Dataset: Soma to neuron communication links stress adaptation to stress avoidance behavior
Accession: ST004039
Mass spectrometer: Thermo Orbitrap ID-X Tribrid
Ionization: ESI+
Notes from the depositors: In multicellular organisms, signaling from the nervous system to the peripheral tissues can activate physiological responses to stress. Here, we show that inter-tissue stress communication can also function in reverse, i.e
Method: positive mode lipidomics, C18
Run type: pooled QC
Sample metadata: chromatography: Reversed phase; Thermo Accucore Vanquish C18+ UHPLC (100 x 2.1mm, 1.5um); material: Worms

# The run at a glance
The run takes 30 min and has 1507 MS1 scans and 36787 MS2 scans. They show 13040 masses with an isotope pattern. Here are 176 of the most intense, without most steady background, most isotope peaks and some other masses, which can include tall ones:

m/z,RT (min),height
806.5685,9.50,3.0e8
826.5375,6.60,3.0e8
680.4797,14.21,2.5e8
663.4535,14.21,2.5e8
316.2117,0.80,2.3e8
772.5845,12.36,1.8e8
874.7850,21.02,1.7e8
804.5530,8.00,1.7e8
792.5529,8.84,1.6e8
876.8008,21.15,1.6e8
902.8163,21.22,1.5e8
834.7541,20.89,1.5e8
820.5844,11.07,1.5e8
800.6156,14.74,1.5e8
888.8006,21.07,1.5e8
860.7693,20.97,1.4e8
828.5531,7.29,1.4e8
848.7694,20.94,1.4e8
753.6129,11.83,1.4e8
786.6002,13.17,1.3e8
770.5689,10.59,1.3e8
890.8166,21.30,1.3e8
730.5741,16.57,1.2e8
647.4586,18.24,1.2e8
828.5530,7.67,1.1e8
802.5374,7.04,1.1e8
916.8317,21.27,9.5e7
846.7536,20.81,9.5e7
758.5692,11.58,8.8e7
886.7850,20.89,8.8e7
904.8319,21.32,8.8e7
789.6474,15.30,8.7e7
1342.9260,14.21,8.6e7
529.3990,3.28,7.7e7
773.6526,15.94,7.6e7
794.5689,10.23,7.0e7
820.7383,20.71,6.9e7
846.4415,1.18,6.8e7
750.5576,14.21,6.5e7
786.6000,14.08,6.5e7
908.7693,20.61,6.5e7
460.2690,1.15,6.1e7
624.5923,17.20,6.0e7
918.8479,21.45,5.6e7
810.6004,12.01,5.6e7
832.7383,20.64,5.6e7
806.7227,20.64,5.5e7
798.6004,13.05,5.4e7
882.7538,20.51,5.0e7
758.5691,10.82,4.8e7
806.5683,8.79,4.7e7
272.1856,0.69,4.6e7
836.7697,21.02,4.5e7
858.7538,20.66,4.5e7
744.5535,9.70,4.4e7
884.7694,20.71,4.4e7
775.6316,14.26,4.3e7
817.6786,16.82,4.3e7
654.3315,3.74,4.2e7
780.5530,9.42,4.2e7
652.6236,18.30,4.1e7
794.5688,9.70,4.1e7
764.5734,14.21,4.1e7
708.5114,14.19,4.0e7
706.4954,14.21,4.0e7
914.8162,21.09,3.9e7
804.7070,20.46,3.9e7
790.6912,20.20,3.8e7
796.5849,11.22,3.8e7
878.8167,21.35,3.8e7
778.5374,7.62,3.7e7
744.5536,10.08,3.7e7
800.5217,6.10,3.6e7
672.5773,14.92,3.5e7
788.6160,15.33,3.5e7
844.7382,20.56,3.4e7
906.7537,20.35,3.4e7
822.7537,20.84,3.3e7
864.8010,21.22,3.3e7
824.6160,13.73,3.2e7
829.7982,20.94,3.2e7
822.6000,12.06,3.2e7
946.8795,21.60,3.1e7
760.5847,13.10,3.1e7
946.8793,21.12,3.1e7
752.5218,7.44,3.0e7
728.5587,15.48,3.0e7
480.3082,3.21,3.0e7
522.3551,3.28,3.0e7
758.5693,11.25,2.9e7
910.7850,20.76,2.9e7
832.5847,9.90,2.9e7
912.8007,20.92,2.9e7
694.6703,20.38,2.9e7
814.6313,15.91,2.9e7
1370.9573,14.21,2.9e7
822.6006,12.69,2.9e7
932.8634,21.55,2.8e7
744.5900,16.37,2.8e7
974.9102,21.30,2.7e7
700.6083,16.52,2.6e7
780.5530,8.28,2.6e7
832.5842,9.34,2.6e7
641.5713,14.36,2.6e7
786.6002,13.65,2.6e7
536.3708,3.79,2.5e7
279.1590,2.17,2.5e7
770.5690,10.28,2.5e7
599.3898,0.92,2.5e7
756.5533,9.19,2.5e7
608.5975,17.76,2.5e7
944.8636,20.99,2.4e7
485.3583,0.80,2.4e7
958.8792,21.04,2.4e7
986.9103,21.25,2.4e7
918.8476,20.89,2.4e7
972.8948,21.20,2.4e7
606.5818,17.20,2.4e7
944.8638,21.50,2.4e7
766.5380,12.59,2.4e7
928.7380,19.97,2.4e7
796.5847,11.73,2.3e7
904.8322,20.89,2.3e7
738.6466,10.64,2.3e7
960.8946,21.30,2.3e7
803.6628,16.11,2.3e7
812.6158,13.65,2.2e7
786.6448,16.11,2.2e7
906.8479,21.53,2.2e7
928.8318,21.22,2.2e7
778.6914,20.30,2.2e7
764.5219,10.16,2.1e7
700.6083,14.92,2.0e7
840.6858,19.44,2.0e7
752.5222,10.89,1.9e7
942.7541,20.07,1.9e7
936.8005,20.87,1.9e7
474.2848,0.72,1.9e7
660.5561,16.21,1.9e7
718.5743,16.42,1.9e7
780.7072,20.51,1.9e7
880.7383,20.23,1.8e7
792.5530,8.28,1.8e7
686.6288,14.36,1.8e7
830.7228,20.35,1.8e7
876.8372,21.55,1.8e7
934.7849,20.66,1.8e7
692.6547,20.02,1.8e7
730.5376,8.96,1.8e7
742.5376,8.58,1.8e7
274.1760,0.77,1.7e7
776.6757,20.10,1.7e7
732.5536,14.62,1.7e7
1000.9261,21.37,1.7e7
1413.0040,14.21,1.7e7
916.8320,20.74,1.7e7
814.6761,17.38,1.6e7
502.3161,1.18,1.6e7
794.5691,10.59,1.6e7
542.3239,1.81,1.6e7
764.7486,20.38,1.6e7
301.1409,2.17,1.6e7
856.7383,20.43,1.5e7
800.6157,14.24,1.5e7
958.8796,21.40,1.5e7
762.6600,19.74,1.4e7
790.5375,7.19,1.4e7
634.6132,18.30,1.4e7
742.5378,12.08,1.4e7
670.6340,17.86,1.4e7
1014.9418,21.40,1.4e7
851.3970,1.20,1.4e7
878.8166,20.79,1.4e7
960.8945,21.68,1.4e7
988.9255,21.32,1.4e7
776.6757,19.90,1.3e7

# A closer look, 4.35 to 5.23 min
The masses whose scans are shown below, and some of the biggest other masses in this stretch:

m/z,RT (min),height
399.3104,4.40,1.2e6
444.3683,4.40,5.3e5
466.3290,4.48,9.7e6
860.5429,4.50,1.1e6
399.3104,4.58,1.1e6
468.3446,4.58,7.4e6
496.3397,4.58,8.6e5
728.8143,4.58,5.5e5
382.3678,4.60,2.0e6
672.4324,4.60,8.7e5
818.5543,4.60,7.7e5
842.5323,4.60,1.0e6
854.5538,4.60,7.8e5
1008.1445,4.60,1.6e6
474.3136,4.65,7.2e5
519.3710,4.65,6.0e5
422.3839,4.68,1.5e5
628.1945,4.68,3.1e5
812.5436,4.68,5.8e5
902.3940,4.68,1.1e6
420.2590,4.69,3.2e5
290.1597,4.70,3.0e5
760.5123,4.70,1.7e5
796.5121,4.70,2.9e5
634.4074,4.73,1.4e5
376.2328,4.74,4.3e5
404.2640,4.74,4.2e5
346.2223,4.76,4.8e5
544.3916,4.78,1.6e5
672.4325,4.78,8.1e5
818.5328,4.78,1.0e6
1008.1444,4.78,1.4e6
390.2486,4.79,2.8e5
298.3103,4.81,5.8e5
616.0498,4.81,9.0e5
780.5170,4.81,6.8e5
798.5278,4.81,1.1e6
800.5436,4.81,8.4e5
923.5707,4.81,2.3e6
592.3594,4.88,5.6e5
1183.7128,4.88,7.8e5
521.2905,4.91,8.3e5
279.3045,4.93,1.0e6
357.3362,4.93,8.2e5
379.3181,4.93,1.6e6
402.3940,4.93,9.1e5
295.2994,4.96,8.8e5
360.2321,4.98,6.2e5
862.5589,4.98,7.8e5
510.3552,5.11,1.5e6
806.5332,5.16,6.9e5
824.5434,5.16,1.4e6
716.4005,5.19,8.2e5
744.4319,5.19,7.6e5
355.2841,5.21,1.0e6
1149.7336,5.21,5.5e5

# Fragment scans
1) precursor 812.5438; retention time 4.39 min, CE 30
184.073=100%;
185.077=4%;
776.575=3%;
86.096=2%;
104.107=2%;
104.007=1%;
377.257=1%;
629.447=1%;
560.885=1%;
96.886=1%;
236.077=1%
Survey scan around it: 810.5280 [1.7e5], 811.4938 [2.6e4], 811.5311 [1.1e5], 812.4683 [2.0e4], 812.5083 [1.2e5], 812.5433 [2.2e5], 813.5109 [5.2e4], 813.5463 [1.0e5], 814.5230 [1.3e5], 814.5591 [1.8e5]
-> Ion formula probably C44H79NO10P+. Class: Glycerophospholipids.
Peak formulas, by exact mass:
184.073 = C5H15NO4P+

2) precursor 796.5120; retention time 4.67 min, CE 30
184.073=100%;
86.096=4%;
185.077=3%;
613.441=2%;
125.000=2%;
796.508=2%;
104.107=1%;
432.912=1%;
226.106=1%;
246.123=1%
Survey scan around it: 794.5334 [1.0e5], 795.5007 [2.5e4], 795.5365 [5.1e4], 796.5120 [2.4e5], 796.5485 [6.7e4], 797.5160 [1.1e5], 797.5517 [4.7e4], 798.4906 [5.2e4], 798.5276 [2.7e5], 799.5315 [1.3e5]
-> Ion formula C43H75NO10P+; adduct and structure open.
Ranked candidates for C43H75NO10P [M]+:
0.06 CCCc1cc(C)c(CCCCCCCCC(=O)OCC(COP(=O)(O)OCC[N+](C)(C)C)OC(=O)CCCCCCCCc2oc(CCC)c(C)c2C)o1 (in silico)
0.05 CCCc1cc(C)c(CCCCCCCCC(=O)OC(COC(=O)CCCCCCCCc2oc(CCC)c(C)c2C)COP(=O)(O)OCC[N+](C)(C)C)o1 (in silico)
0.89 none of these
Peak formulas, by exact mass:
86.096 = C5H12N+
184.073 = C5H15NO4P+
796.508 = C43H75NO10P+ (precursor)

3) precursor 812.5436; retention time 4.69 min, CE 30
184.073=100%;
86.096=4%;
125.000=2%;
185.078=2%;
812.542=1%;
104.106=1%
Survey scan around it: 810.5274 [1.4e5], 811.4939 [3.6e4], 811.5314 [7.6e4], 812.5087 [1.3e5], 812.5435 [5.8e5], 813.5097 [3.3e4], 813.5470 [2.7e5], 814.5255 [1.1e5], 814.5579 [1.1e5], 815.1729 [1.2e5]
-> Ion formula probably C44H79NO10P+.
Peak formulas, by exact mass:
86.096 = C5H12N+
184.073 = C5H15NO4P+
812.542 = C44H79NO10P+ (precursor)

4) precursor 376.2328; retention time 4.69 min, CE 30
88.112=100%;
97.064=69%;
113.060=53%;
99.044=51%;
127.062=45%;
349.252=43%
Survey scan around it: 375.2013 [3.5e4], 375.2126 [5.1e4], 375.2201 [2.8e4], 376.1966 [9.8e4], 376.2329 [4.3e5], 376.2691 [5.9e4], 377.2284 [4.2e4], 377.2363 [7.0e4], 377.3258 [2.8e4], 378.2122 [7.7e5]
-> Ion formula probably C18H34NO7+.
Peak formulas, by exact mass:
88.112 = C5H14N+
97.064 = C6H9O+
99.044 = C5H7O2+
113.060 = C6H9O2+

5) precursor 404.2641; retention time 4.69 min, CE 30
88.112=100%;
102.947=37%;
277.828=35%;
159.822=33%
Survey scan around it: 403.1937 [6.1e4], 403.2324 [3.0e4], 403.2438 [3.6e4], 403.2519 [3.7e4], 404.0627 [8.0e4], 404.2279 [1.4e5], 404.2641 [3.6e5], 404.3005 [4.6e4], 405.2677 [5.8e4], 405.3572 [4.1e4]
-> Ion formula probably C20H38NO7+. This scan alone may not settle the call. Some main peaks are unassigned, so the spectrum may be mixed.

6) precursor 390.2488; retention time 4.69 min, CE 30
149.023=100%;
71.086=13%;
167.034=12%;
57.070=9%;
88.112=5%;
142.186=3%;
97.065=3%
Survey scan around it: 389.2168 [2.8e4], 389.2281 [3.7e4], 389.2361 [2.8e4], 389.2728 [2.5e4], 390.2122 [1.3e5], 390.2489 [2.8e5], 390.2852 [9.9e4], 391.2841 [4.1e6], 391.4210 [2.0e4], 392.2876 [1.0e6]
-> Small ions: 88.112 C5H14N+, 71.086 C5H11+, 57.070 C4H9+. Formula: undetermined. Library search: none. The spectrum may be mixed.

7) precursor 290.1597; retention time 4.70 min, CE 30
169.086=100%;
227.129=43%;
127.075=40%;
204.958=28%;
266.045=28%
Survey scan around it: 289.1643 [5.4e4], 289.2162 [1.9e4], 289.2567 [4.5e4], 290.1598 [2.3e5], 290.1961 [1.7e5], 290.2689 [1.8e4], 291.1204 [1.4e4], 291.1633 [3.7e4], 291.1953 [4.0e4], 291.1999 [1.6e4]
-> Ion formula probably C13H24NO6+.
Ranked candidates for C13H23NO6 [M+H]+:
0.26 diethyl 2-[(2S)-4-methyl-1-nitropentan-2-yl]propanedioate, CCOC(=O)C(C(=O)OCC)C(CC(C)C)C[N+](=O)[O-]
0.74 none of these
Peak formulas, by exact mass:
127.075 = C7H11O2+
169.086 = C9H13O3+

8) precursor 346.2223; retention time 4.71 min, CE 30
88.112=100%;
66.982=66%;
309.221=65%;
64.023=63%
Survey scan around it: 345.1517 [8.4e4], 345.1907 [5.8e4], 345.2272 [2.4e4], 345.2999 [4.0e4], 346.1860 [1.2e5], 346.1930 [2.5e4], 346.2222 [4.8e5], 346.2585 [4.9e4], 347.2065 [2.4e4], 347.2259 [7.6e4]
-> Ion formula probably C17H32NO6+. This scan alone may not settle the call. Some main peaks are unassigned, so the spectrum may be mixed.

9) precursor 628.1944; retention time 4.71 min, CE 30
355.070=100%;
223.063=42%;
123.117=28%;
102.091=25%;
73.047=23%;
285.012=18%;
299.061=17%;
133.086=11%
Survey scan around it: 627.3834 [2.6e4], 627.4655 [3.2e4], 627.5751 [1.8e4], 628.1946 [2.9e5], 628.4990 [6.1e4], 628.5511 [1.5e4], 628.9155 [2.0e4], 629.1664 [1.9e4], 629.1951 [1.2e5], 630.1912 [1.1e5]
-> Likely siloxane background ion.

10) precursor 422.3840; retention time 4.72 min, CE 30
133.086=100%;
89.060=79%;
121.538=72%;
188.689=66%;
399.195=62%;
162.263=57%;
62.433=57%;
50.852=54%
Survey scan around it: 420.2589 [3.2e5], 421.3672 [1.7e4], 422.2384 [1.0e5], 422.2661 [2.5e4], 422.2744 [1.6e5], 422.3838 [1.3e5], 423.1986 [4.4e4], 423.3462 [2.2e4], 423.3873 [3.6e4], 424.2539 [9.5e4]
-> Ion formula C23H52NO5+; adduct and structure open. This scan alone may not settle the call. Some main peaks are unassigned, so the spectrum may be mixed. The spectrum may be mixed.

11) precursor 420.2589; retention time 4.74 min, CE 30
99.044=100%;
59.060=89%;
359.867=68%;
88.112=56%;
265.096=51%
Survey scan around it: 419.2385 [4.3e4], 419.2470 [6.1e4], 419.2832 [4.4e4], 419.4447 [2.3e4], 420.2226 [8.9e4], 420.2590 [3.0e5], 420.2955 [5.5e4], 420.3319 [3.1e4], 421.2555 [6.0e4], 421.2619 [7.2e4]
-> Ion formula probably C20H38NO8+. This scan alone may not settle the call. Some main peaks are unassigned, so the spectrum may be mixed.

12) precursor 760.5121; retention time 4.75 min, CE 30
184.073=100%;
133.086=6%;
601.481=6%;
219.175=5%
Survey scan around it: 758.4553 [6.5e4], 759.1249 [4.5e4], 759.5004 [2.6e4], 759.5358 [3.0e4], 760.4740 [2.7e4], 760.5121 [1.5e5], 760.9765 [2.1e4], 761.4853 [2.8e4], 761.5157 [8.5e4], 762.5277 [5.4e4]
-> A weak lead: PS 34:2, C40H74NO10P, [M+H]+.
Peak formulas, by exact mass:
184.073 = C5H15NO4P+
601.481 = C38H65O5+

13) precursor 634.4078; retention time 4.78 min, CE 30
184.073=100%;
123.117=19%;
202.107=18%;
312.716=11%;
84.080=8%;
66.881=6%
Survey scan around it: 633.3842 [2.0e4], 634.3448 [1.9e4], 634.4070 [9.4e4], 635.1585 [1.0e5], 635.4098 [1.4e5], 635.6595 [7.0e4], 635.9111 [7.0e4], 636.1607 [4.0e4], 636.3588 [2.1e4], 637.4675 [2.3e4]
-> Small ions: 123.117 C9H15+, 84.080 C5H10N+. Formula: undetermined. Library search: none. The spectrum may be mixed.

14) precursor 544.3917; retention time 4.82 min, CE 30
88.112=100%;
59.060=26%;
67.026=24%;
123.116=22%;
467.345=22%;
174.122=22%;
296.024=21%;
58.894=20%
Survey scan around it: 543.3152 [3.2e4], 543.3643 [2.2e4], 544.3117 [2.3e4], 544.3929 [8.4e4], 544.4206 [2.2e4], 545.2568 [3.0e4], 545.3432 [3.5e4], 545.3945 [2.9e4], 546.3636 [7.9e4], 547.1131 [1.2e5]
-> Small ions: 123.116 C9H15+, 88.112 C5H14N+, 59.060 C2H7N2+. Formula: undetermined. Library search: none.

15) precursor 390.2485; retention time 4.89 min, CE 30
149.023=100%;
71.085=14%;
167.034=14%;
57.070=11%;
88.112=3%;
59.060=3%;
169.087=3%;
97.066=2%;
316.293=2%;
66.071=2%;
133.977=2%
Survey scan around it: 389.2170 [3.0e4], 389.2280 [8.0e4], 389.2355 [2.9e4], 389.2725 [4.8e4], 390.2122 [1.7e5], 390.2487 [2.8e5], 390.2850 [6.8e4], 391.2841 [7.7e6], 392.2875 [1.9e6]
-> Small ions: 71.085 C5H11+, 57.070 C4H9+. Formula: undetermined. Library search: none.

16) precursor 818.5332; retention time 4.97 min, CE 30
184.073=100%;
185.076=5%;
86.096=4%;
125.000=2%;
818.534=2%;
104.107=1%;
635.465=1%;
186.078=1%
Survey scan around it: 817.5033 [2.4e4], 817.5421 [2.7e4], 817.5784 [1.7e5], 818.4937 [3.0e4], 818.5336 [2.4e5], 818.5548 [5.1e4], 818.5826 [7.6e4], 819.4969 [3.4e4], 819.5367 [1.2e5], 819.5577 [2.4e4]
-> [M+H]+ of PC 38:8;O, C46H76NO9P.
Peak formulas, by exact mass:
86.096 = C5H12N+
184.073 = C5H15NO4P+
818.534 = C46H77NO9P+ (precursor)

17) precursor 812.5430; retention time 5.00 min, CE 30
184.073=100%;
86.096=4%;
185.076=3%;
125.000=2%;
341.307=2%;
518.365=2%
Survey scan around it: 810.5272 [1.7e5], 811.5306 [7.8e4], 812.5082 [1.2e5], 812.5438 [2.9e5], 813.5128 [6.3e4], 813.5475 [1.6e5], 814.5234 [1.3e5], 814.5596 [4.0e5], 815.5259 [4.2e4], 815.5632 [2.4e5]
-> Ion formula C44H79NO10P+; adduct and structure open.
Peak formulas, by exact mass:
86.096 = C5H12N+
184.073 = C5H15NO4P+

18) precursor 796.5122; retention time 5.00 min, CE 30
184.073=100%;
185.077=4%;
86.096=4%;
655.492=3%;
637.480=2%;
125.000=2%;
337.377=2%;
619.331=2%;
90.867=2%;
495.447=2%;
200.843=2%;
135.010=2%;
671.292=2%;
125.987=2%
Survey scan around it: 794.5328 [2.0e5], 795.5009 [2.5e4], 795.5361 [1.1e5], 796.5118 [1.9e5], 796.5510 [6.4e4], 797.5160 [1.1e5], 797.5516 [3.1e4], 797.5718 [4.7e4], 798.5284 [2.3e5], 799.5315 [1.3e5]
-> Ion formula C43H75NO10P+; adduct and structure open.
Ranked candidates for C43H75NO10P [M]+:
0.06 CCCc1cc(C)c(CCCCCCCCC(=O)OCC(COP(=O)(O)OCC[N+](C)(C)C)OC(=O)CCCCCCCCc2oc(CCC)c(C)c2C)o1 (in silico)
0.05 CCCc1cc(C)c(CCCCCCCCC(=O)OC(COC(=O)CCCCCCCCc2oc(CCC)c(C)c2C)COP(=O)(O)OCC[N+](C)(C)C)o1 (in silico)
0.89 none of these
Peak formulas, by exact mass:
184.073 = C5H15NO4P+

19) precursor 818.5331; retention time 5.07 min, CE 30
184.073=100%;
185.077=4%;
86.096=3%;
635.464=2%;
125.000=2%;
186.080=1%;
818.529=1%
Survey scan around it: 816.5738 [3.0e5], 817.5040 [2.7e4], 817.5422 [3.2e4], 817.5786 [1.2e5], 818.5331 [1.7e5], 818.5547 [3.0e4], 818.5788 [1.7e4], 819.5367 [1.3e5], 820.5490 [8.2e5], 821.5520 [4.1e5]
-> [M+H]+ of PC 38:8;O, C46H76NO9P.
Peak formulas, by exact mass:
184.073 = C5H15NO4P+
818.529 = C46H77NO9P+ (precursor)

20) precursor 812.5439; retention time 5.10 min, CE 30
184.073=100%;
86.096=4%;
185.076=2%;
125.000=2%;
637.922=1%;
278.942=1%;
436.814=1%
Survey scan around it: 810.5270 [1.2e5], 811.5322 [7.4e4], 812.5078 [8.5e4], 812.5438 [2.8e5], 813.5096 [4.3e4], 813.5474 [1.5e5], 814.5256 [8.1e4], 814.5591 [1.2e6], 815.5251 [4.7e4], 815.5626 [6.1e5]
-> Ion formula C44H79NO10P+; adduct and structure open.
Peak formulas, by exact mass:
184.073 = C5H15NO4P+

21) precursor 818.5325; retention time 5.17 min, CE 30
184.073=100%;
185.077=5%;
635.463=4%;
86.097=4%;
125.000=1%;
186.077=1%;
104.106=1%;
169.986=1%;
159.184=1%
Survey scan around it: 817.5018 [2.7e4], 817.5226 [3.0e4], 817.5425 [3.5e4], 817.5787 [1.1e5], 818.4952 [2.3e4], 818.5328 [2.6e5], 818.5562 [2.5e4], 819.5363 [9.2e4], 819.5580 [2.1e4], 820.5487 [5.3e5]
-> [M+H]+ of PC 38:8;O, C46H76NO9P.
Peak formulas, by exact mass:
184.073 = C5H15NO4P+

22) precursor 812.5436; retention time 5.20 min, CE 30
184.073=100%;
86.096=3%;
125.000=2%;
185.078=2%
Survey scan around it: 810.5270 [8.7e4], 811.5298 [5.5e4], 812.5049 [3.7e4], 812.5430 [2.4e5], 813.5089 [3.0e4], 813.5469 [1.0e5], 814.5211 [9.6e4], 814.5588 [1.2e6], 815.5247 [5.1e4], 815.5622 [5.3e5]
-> Ion formula probably C44H79NO10P+.
Peak formulas, by exact mass:
184.073 = C5H15NO4P+

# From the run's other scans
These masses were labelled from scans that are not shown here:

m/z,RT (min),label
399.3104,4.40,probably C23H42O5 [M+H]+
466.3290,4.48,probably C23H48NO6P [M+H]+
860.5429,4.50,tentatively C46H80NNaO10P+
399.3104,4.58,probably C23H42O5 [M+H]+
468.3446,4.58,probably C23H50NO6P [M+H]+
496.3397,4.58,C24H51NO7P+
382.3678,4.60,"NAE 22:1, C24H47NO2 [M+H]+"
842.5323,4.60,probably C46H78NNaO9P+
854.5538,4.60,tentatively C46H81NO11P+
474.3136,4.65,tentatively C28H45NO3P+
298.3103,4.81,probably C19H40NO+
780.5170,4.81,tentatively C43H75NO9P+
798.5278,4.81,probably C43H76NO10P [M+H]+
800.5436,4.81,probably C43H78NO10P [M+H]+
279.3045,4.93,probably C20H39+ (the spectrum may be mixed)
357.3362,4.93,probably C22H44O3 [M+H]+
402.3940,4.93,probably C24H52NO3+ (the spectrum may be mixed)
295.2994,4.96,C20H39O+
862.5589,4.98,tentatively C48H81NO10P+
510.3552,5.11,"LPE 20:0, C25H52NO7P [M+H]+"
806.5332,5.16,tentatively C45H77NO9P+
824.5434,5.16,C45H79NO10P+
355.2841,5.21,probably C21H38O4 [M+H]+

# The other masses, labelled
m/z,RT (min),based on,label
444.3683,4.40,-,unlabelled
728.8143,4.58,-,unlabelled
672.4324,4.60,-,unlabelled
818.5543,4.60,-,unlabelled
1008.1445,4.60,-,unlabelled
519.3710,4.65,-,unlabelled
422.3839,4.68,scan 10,probably C23H52NO5+ (the spectrum may be mixed)
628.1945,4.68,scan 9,probably a siloxane background ion
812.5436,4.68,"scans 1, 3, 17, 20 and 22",tentatively C44H79NO10P+
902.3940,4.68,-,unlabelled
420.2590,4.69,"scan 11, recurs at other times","tentatively C20H38NO8+ (the spectrum may be mixed) (perhaps background, or a peak's tail)"
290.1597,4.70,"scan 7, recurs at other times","tentatively C13H24NO6+ (perhaps background, or a peak's tail)"
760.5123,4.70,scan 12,"tentatively PS 34:2, C40H74NO10P [M+H]+"
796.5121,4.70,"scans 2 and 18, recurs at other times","C43H75NO10P+ (perhaps background, or a peak's tail)"
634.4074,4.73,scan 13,unlabelled
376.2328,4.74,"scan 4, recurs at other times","tentatively C18H34NO7+ (perhaps background, or a peak's tail)"
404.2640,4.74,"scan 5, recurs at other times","tentatively C20H38NO7+ (the spectrum may be mixed) (perhaps background, or a peak's tail)"
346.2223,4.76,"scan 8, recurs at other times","tentatively C17H32NO6+ (the spectrum may be mixed) (perhaps background, or a peak's tail)"
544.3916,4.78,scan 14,unlabelled
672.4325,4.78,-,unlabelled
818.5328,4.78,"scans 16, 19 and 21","PC 38:8;O, C46H76NO9P [M+H]+"
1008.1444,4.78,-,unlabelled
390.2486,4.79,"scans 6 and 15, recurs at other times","unlabelled (perhaps background, or a peak's tail)"
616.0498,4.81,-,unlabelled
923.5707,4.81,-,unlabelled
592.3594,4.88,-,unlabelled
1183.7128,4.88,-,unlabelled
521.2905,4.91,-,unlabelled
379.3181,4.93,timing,probably [M+Na]+ of the molecule that gives 357.3362 (C22H44O3)
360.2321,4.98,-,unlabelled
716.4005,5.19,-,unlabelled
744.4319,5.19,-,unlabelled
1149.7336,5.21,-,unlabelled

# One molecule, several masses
- At 4.93 min, 2 masses probably come from one molecule, C22H44O3: 357.3362 [M+H]+ and 379.3181 [M+Na]+.